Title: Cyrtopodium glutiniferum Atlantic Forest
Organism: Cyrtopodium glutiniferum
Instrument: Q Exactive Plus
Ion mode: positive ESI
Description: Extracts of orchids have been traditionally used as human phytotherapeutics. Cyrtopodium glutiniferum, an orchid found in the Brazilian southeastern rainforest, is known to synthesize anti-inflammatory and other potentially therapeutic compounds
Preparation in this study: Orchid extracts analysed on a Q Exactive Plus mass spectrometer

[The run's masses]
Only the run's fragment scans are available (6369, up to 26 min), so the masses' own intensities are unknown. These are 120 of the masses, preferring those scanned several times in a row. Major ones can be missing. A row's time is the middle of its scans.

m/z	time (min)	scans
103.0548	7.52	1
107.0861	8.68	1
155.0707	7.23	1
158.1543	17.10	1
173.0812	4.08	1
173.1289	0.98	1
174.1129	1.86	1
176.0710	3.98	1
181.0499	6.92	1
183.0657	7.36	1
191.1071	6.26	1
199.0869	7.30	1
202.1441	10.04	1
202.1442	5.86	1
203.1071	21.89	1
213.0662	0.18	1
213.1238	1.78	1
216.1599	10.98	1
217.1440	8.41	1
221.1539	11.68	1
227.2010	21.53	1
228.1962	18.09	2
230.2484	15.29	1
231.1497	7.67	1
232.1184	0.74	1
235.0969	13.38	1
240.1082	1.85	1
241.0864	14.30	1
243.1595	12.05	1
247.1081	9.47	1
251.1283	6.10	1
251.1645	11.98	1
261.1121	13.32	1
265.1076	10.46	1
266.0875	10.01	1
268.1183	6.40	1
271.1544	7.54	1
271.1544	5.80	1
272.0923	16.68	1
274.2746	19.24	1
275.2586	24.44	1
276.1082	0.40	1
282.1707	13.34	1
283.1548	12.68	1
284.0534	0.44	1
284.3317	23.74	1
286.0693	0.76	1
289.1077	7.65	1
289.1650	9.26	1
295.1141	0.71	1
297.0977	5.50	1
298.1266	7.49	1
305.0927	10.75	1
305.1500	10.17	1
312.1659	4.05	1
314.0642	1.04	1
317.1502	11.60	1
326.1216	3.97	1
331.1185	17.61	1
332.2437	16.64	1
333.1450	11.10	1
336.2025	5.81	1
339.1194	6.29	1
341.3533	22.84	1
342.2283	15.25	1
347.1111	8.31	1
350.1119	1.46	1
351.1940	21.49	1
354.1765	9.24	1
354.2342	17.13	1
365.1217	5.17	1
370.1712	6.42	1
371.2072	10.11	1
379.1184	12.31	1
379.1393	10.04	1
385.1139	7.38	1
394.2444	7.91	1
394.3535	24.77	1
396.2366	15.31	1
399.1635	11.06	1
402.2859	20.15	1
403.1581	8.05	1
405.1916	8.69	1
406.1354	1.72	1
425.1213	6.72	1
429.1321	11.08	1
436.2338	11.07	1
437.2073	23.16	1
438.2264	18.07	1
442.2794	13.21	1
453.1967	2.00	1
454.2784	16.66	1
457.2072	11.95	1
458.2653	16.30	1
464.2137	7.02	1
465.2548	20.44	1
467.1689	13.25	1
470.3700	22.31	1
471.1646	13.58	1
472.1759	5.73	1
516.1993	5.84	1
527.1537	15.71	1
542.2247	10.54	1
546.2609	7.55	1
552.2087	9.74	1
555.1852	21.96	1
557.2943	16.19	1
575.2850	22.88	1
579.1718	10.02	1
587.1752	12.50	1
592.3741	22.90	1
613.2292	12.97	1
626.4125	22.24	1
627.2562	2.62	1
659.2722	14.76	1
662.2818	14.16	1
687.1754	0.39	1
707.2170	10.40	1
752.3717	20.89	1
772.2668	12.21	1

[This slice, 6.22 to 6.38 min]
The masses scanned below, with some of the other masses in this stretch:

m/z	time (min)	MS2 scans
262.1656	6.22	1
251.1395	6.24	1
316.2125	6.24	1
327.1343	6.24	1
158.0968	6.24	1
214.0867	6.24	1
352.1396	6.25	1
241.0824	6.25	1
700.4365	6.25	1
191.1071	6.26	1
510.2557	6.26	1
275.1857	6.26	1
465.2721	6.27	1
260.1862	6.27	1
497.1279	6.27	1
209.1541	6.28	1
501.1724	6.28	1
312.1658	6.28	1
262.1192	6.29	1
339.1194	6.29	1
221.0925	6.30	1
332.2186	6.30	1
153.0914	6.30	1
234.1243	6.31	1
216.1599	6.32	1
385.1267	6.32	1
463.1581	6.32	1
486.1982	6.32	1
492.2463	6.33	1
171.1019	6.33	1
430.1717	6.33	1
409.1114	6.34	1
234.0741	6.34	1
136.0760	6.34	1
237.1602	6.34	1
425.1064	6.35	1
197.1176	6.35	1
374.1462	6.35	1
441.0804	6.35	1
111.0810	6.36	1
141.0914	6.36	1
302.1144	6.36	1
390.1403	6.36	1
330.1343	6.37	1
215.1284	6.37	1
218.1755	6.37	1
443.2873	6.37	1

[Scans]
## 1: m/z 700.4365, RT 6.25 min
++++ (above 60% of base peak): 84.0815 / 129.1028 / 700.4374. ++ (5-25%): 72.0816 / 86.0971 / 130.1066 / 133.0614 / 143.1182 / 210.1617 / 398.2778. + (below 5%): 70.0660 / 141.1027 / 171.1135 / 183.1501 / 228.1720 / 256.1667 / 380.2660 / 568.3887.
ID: Likely formula C31H57N9O9 ([M+H]+, ion C31H58N9O9+). Likely class: Carboxylic acids and derivatives.
Peak formulas, by exact mass: 72.0816 = C4H10N+; 84.0815 = C5H10N+; 86.0971 = C5H12N+; 129.1028 = C6H13N2O+; 133.0614 = C4H9N2O3+; 143.1182 = C7H15N2O+; 171.1135 = C8H15N2O2+; 183.1501 = C10H19N2O+; 210.1617 = C11H20N3O+; 700.4374 = C31H58N9O9+ precursor

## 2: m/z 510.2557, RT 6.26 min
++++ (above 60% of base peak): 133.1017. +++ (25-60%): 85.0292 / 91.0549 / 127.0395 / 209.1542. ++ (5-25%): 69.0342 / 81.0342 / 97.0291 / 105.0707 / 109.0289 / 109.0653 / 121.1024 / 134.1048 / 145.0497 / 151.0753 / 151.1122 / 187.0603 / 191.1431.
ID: Likely formula C22H36O12 ([M+NH4]+, ion C22H40NO12+).
Peak formulas, by exact mass: 69.0342 = C4H5O+; 81.0342 = C5H5O+; 85.0292 = C4H5O2+; 91.0549 = C7H7+; 97.0291 = C5H5O2+; 105.0707 = C8H9+; 109.0289 = C6H5O2+; 109.0653 = C7H9O+; 121.1024 = C9H13+; 127.0395 = C6H7O3+; 133.1017 = C10H13+; 145.0497 = C6H9O4+; 151.0753 = C9H11O2+; 151.1122 = C10H15O+; 187.0603 = C8H11O5+; 191.1431 = C13H19O+; 209.1542 = C13H21O2+

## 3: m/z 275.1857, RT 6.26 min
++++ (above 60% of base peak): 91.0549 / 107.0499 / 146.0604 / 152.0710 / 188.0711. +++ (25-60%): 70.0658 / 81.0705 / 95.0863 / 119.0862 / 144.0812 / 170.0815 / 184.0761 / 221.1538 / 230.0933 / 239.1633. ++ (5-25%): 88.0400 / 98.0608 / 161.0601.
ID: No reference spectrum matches. No formula scored well. Precursor loses 3 H2O to 221.1538. Fragments with one fitting formula: 146.0604 C9H8NO+, 144.0812 C10H10N+, 98.0608 C5H8NO+, 95.0863 C7H11+, 81.0705 C6H9+, 70.0658 C4H8N+. Commonly read as 70.0658 (proline immonium), though other structures fit.

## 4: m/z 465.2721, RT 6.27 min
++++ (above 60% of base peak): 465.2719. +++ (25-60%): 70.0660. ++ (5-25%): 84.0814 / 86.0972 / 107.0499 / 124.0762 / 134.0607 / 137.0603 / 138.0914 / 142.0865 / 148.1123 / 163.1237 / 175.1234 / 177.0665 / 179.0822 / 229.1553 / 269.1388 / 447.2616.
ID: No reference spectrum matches. No formula scored well. Fragments with one fitting formula: 163.1237 C10H15N2+, 124.0762 C7H10NO+, 107.0499 C7H7O+, 86.0972 C5H12N+, 84.0814 C5H10N+. Commonly read as 84.0814 (lysine or pipecolate immonium), though other structures fit.

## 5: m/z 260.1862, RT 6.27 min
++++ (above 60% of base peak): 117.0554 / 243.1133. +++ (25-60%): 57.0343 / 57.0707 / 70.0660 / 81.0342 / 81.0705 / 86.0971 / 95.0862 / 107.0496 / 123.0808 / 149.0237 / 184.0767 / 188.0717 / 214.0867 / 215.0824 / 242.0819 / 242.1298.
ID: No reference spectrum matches. No formula scored well. Fragments with one fitting formula: 117.0554 C5H9O3+, 95.0862 C7H11+, 86.0971 C5H12N+, 81.0705 C6H9+. Commonly read as 86.0971 (leucine or isoleucine immonium), though other structures fit.

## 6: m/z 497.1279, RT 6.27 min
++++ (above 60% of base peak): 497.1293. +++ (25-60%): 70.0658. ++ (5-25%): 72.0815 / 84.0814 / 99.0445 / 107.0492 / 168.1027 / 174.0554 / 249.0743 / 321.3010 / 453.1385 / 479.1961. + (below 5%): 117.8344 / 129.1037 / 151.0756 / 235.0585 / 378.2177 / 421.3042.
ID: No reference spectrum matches. No formula scored well. Precursor loses CO2 to 453.1385. Fragments with one fitting formula: 168.1027 C9H14NO2+, 107.0492 C7H7O+, 99.0445 C5H7O2+, 84.0814 C5H10N+, 72.0815 C4H10N+, 70.0658 C4H8N+. Commonly read as 84.0814 (lysine or pipecolate immonium), 70.0658 (proline immonium), though other structures fit.

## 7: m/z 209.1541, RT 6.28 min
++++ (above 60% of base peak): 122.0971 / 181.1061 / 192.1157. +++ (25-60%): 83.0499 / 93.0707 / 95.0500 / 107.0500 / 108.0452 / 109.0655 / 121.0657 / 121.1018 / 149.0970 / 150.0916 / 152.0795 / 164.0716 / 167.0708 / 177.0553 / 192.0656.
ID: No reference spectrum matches. No formula scored well. Fragments with one fitting formula: 149.0970 C10H13O+, 121.1018 C9H13+, 121.0657 C8H9O+, 109.0655 C7H9O+, 107.0500 C7H7O+, 95.0500 C6H7O+, 93.0707 C7H9+, 83.0499 C5H7O+.

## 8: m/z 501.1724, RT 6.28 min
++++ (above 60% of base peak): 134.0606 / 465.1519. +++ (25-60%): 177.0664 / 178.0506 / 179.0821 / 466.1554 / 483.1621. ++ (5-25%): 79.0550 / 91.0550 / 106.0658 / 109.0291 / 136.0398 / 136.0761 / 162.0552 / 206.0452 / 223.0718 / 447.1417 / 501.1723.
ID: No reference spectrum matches. No formula scored well. Precursor loses 2 H2O to 465.1519, 3 H2O to 447.1417, C12H20O10 to 177.0664. Fragments with one fitting formula: 136.0761 C8H10NO+, 109.0291 C6H5O2+, 106.0658 C7H8N+, 91.0550 C7H7+, 79.0550 C6H7+. Commonly read as 136.0761 (tyrosine immonium), 91.0550 (benzyl or tropylium), though other structures fit.

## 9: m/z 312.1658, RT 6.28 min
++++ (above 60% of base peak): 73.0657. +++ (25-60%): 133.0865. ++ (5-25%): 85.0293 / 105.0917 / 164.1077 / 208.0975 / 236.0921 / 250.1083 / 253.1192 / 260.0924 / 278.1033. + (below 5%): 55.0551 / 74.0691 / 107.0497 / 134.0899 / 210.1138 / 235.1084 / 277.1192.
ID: Likely formula C12H22O8 ([M+NH4]+, ion C12H26NO8+).
Peak formulas, by exact mass: 55.0551 = C4H7+; 73.0657 = C4H9O+; 85.0293 = C4H5O2+; 105.0917 = C5H13O2+; 133.0865 = C6H13O3+; 164.1077 = C10H14NO+; 208.0975 = C11H14NO3+; 210.1138 = C11H16NO3+

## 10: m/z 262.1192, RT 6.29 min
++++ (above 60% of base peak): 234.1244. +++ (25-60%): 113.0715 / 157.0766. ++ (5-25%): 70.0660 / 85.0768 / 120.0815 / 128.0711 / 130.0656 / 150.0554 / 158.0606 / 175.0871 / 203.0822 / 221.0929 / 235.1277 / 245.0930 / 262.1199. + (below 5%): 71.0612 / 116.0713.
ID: Likely formula C13H15N3O3 ([M+H]+, ion C13H16N3O3+).
Peak formulas, by exact mass: 70.0660 = C4H8N+; 71.0612 = C3H7N2+; 85.0768 = C4H9N2+; 113.0715 = C5H9N2O+; 116.0713 = C5H10NO2+; 120.0815 = C8H10N+; 128.0711 = C6H10NO2+; 130.0656 = C9H8N+; 150.0554 = C8H8NO2+; 157.0766 = C10H9N2+; 158.0606 = C10H8NO+; 175.0871 = C10H11N2O+ loss of C3H5NO2; 203.0822 = C11H11N2O2+ loss of C2H5NO; 221.0929 = C11H13N2O3+ loss of C2H3N; 234.1244 = C12H16N3O2+ loss of CO; 245.0930 = C13H13N2O3+ loss of NH3; 262.1199 = C13H16N3O3+ precursor

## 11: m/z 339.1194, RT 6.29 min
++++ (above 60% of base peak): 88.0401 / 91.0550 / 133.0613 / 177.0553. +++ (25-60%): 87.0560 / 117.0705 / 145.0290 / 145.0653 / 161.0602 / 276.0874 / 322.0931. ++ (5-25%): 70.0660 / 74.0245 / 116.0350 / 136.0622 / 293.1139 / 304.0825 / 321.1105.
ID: Likely formula C15H18N2O7 ([M+H]+, ion C15H19N2O7+).
Peak formulas, by exact mass: 70.0660 = C4H8N+; 74.0245 = C2H4NO2+; 87.0560 = C3H7N2O+; 88.0401 = C3H6NO2+; 91.0550 = C7H7+; 116.0350 = C4H6NO3+; 117.0705 = C9H9+; 133.0613 = C4H9N2O3+; 145.0290 = C9H5O2+; 145.0653 = C10H9O+; 161.0602 = C10H9O2+; 177.0553 = C10H9O3+; 276.0874 = C14H14NO5+ loss of CH5NO2; 293.1139 = C14H17N2O5+ loss of CH2O2; 304.0825 = C15H14NO6+ loss of H2O + NH3; 321.1105 = C15H17N2O6+ loss of H2O; 322.0931 = C15H16NO7+ loss of NH3

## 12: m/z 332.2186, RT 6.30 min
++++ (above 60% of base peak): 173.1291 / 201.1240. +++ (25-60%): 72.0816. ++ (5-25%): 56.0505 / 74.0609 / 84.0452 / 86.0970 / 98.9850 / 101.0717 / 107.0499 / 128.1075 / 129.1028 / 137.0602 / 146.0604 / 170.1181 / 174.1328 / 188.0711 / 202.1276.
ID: Likely formula C15H29N3O5 ([M+H]+, ion C15H30N3O5+).
Candidates for C15H29N3O5 [M+H]+, with the chance of each: Thr-Val-Ile, CCC(C)C(NC(=O)C(NC(=O)C(N)C(C)O)C(C)C)C(=O)O, p=22%; Thr-Val-Leu, CC(C)CC(NC(=O)C(NC(=O)C(N)C(C)O)C(C)C)C(=O)O, p=12%; other, p=66%
Peak formulas, by exact mass: 56.0505 = C3H6N+; 72.0816 = C4H10N+; 74.0609 = C3H8NO+; 84.0452 = C4H6NO+; 86.0970 = C5H12N+; 101.0717 = C4H9N2O+; 107.0499 = C7H7O+; 128.1075 = C7H14NO+; 129.1028 = C6H13N2O+; 137.0602 = C8H9O2+; 146.0604 = C9H8NO+; 170.1181 = C9H16NO2+; 173.1291 = C8H17N2O2+; 201.1240 = C9H17N2O3+

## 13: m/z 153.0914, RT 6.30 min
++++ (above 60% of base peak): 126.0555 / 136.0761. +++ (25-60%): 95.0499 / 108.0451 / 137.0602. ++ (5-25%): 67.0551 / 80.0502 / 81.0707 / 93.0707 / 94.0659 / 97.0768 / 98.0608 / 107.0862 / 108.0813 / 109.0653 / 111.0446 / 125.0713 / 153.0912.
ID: Likely formula C9H12O2 ([M+H]+, ion C9H13O2+). Much of the strong signal is not assigned to this ion.

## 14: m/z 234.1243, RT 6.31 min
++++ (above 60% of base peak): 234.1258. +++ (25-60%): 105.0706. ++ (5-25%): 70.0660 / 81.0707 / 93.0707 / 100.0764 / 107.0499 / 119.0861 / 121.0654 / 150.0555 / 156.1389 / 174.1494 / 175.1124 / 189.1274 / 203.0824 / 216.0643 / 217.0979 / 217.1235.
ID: Best ion formula, uncertain: C12H16N3O2+.
Peak formulas, by exact mass: 70.0660 = C4H8N+; 81.0707 = C6H9+; 93.0707 = C7H9+; 100.0764 = C5H10NO+; 105.0706 = C8H9+; 107.0499 = C7H7O+; 119.0861 = C9H11+; 121.0654 = C8H9O+; 150.0555 = C8H8NO2+ loss of C4H8N2; 189.1274 = C11H15N3+•; 203.0824 = C11H11N2O2+ loss of CH5N; 217.0979 = C12H13N2O2+ loss of NH3; 234.1258 = C12H16N3O2+ precursor

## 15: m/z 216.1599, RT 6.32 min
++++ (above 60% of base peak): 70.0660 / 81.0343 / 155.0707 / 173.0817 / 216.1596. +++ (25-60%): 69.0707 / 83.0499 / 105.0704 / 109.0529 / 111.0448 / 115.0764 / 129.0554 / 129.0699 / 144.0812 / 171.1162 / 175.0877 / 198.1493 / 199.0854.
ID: Best ion formula, uncertain: C11H22NO3+.
Peak formulas, by exact mass: 69.0707 = C5H9+; 81.0343 = C5H5O+; 83.0499 = C5H7O+; 105.0704 = C8H9+; 111.0448 = C6H7O2+; 115.0764 = C6H11O2+; 129.0554 = C6H9O3+ loss of C5H13N; 198.1493 = C11H20NO2+ loss of H2O; 216.1596 = C11H22NO3+ precursor

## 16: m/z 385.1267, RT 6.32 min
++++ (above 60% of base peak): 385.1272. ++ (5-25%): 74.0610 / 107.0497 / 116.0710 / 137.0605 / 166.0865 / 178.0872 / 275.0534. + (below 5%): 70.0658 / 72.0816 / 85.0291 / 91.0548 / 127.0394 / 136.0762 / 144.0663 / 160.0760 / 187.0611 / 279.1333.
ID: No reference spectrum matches. No formula scored well. Fragments with one fitting formula: 144.0663 C6H10NO3+, 137.0605 C8H9O2+, 136.0762 C8H10NO+, 127.0394 C6H7O3+, 116.0710 C5H10NO2+, 107.0497 C7H7O+, 91.0548 C7H7+, 85.0291 C4H5O2+, 72.0816 C4H10N+, 70.0658 C4H8N+. Commonly read as 136.0762 (tyrosine immonium), 91.0548 (benzyl or tropylium), 70.0658 (proline immonium), though other structures fit.

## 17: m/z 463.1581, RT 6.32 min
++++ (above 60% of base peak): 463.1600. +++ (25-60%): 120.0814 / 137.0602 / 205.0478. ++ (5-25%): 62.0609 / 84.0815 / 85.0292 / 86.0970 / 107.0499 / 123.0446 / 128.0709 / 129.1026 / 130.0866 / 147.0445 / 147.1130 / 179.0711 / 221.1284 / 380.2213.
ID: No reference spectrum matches. Tentative formulas, best first: C19H23N6O8+ 0.27. Fragments with one fitting formula: 130.0866 C6H12NO2+, 129.1026 C6H13N2O+, 128.0709 C6H10NO2+, 123.0446 C7H7O2+, 120.0814 C8H10N+, 107.0499 C7H7O+, 86.0970 C5H12N+, 85.0292 C4H5O2+, 84.0815 C5H10N+. Commonly read as 120.0814 (phenylalanine immonium), 86.0970 (leucine or isoleucine immonium), 84.0815 (lysine or pipecolate immonium), though other structures fit.

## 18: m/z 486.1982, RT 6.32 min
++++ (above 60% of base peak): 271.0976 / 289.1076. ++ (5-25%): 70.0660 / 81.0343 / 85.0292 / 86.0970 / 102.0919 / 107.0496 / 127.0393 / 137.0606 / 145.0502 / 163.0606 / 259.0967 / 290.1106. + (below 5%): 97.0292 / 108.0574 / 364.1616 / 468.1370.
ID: Best ion formula, uncertain: C22H32NO11+.
Peak formulas, by exact mass: 81.0343 = C5H5O+; 85.0292 = C4H5O2+; 97.0292 = C5H5O2+; 107.0496 = C7H7O+; 127.0393 = C6H7O3+; 137.0606 = C8H9O2+; 145.0502 = C6H9O4+; 163.0606 = C6H11O5+; 289.1076 = C16H17O5+; 364.1616 = C15H26NO9+

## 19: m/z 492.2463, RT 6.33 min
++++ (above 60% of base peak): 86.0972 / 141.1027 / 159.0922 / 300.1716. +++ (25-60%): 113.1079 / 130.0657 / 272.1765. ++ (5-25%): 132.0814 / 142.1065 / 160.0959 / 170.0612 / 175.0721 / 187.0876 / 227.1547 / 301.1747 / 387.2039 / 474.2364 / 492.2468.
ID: Likely formula C23H33N5O7 ([M+H]+, ion C23H34N5O7+). Likely class: Polypeptides.
Candidates for C23H33N5O7 [M+H]+, with the chance of each: CCC(C)C(N)C(=O)NC(Cc1c[nH]c2ccccc12)C(=O)NC(CO)C(=O)NC(CO)C(=O)O (in silico), p=17%; other, p=83%
Peak formulas, by exact mass: 86.0972 = C5H12N+; 113.1079 = C6H13N2+; 130.0657 = C9H8N+; 132.0814 = C9H10N+; 141.1027 = C7H13N2O+; 159.0922 = C10H11N2+; 170.0612 = C11H8NO+; 175.0721 = C6H11N2O4+; 187.0876 = C11H11N2O+; 227.1547 = C15H19N2+; 272.1765 = C16H22N3O+; 300.1716 = C17H22N3O2+; 387.2039 = C20H27N4O4+; 474.2364 = C23H32N5O6+ loss of H2O; 492.2468 = C23H34N5O7+ precursor

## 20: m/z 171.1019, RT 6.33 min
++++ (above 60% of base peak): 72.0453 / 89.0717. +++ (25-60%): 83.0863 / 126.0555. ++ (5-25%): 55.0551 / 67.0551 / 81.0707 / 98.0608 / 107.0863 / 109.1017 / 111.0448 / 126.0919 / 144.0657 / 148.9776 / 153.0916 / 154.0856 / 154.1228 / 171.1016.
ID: Likely formula C9H14O3 ([M+H]+, ion C9H15O3+). Much of the strong signal is not assigned to this ion.

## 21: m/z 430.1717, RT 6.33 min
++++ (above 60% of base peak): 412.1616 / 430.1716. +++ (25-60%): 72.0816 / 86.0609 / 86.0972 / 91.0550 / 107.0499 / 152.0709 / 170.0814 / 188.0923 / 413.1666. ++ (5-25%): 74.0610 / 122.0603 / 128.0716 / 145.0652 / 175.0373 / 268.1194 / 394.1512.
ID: Likely formula C19H27NO10 ([M+H]+, ion C19H28NO10+).
Peak formulas, by exact mass: 72.0816 = C4H10N+; 74.0610 = C3H8NO+; 86.0609 = C4H8NO+; 86.0972 = C5H12N+; 91.0550 = C7H7+; 107.0499 = C7H7O+; 122.0603 = C7H8NO+; 128.0716 = C6H10NO2+; 145.0652 = C10H9O+; 152.0709 = C8H10NO2+; 170.0814 = C8H12NO3+; 188.0923 = C8H14NO4+; 268.1194 = C13H18NO5+; 394.1512 = C19H24NO8+ loss of 2 H2O; 412.1616 = C19H26NO9+ loss of H2O; 430.1716 = C19H28NO10+ precursor

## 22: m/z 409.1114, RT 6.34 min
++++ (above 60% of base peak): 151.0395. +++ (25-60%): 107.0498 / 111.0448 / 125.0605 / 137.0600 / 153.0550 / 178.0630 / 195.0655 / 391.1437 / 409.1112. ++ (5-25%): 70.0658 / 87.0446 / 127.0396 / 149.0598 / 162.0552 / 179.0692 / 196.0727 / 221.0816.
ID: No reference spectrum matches. No formula scored well. Fragments with one fitting formula: 153.0550 C8H9O3+, 151.0395 C8H7O3+, 127.0396 C6H7O3+, 125.0605 C7H9O2+, 111.0448 C6H7O2+, 107.0498 C7H7O+, 87.0446 C4H7O2+, 70.0658 C4H8N+. Commonly read as 70.0658 (proline immonium), though other structures fit.

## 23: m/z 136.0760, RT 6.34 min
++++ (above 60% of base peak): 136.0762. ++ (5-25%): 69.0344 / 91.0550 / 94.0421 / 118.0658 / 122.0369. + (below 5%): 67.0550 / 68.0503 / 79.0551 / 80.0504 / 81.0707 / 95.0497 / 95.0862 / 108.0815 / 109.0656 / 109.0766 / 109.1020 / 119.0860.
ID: Composition C8H10NO+; not identified further.
Peak formulas, by exact mass: 67.0550 = C5H7+ loss of C3H3NO; 68.0503 = C4H6N+ loss of C4H4O; 69.0344 = C4H5O+ loss of C4H5N; 79.0551 = C6H7+ loss of C2H3NO; 80.0504 = C5H6N+ loss of C3H4O; 81.0707 = C6H9+ loss of C2HNO; 91.0550 = C7H7+ loss of CH3NO; 94.0421 = C6H6O+•; 95.0497 = C6H7O+ loss of C2H3N; 108.0815 = C7H10N+ loss of CO; 109.0656 = C7H9O+ loss of HCN; 118.0658 = C8H8N+ loss of H2O; 136.0762 = C8H10NO+ precursor

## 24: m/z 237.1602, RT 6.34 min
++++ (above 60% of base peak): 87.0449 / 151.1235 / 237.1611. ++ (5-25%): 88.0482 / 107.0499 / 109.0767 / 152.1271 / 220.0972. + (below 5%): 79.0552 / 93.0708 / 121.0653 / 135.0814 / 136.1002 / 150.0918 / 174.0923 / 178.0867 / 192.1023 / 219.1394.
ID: Best ion formula, uncertain: C13H21N2O2+.
Peak formulas, by exact mass: 87.0449 = C4H7O2+; 107.0499 = C7H7O+; 109.0767 = C6H9N2+; 121.0653 = C8H9O+; 135.0814 = C9H11O+; 150.0918 = C9H12NO+ loss of C4H9NO; 151.1235 = C9H15N2+ loss of C4H6O2; 178.0867 = C10H12NO2+ loss of C3H9N; 192.1023 = C11H14NO2+ loss of C2H7N; 237.1611 = C13H21N2O2+ precursor

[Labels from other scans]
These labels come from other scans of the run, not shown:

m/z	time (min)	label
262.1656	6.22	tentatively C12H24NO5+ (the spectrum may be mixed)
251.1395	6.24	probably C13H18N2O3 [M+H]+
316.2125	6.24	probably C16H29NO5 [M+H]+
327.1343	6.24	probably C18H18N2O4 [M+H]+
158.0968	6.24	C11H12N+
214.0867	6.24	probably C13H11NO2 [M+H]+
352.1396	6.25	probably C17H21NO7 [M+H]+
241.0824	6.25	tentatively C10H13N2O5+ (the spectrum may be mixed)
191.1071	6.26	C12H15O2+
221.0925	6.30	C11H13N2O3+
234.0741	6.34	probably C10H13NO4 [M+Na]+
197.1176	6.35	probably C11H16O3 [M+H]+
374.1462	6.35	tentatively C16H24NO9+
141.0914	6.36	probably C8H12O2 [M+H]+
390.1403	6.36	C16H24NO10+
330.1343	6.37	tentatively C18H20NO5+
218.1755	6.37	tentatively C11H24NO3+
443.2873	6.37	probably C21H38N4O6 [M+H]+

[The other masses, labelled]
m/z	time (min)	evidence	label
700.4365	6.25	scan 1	probably C31H57N9O9 [M+H]+
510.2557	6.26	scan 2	probably C22H36O12 [M+NH4]+
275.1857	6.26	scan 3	unknown
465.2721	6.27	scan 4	unknown
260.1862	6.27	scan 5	unknown
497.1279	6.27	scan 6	unknown
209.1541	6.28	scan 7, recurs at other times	unknown (perhaps background, or a peak's tail)
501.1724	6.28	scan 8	unknown
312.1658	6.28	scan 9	probably C12H22O8 [M+NH4]+
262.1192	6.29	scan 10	probably C13H15N3O3 [M+H]+
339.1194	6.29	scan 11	probably C15H18N2O7 [M+H]+
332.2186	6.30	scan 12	probably C15H29N3O5 [M+H]+
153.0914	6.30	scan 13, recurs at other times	probably C9H12O2 [M+H]+ (the spectrum may be mixed) (perhaps background, or a peak's tail)
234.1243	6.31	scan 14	tentatively C12H16N3O2+
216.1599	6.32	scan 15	tentatively C11H22NO3+
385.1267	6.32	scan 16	unknown
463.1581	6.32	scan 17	unknown
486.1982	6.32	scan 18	tentatively C22H32NO11+
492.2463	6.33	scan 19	probably C23H33N5O7 [M+H]+
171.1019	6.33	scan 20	probably C9H14O3 [M+H]+ (the spectrum may be mixed)
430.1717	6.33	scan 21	probably C19H27NO10 [M+H]+
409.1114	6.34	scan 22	unknown
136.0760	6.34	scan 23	C8H10NO+
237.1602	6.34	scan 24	tentatively C13H21N2O2+
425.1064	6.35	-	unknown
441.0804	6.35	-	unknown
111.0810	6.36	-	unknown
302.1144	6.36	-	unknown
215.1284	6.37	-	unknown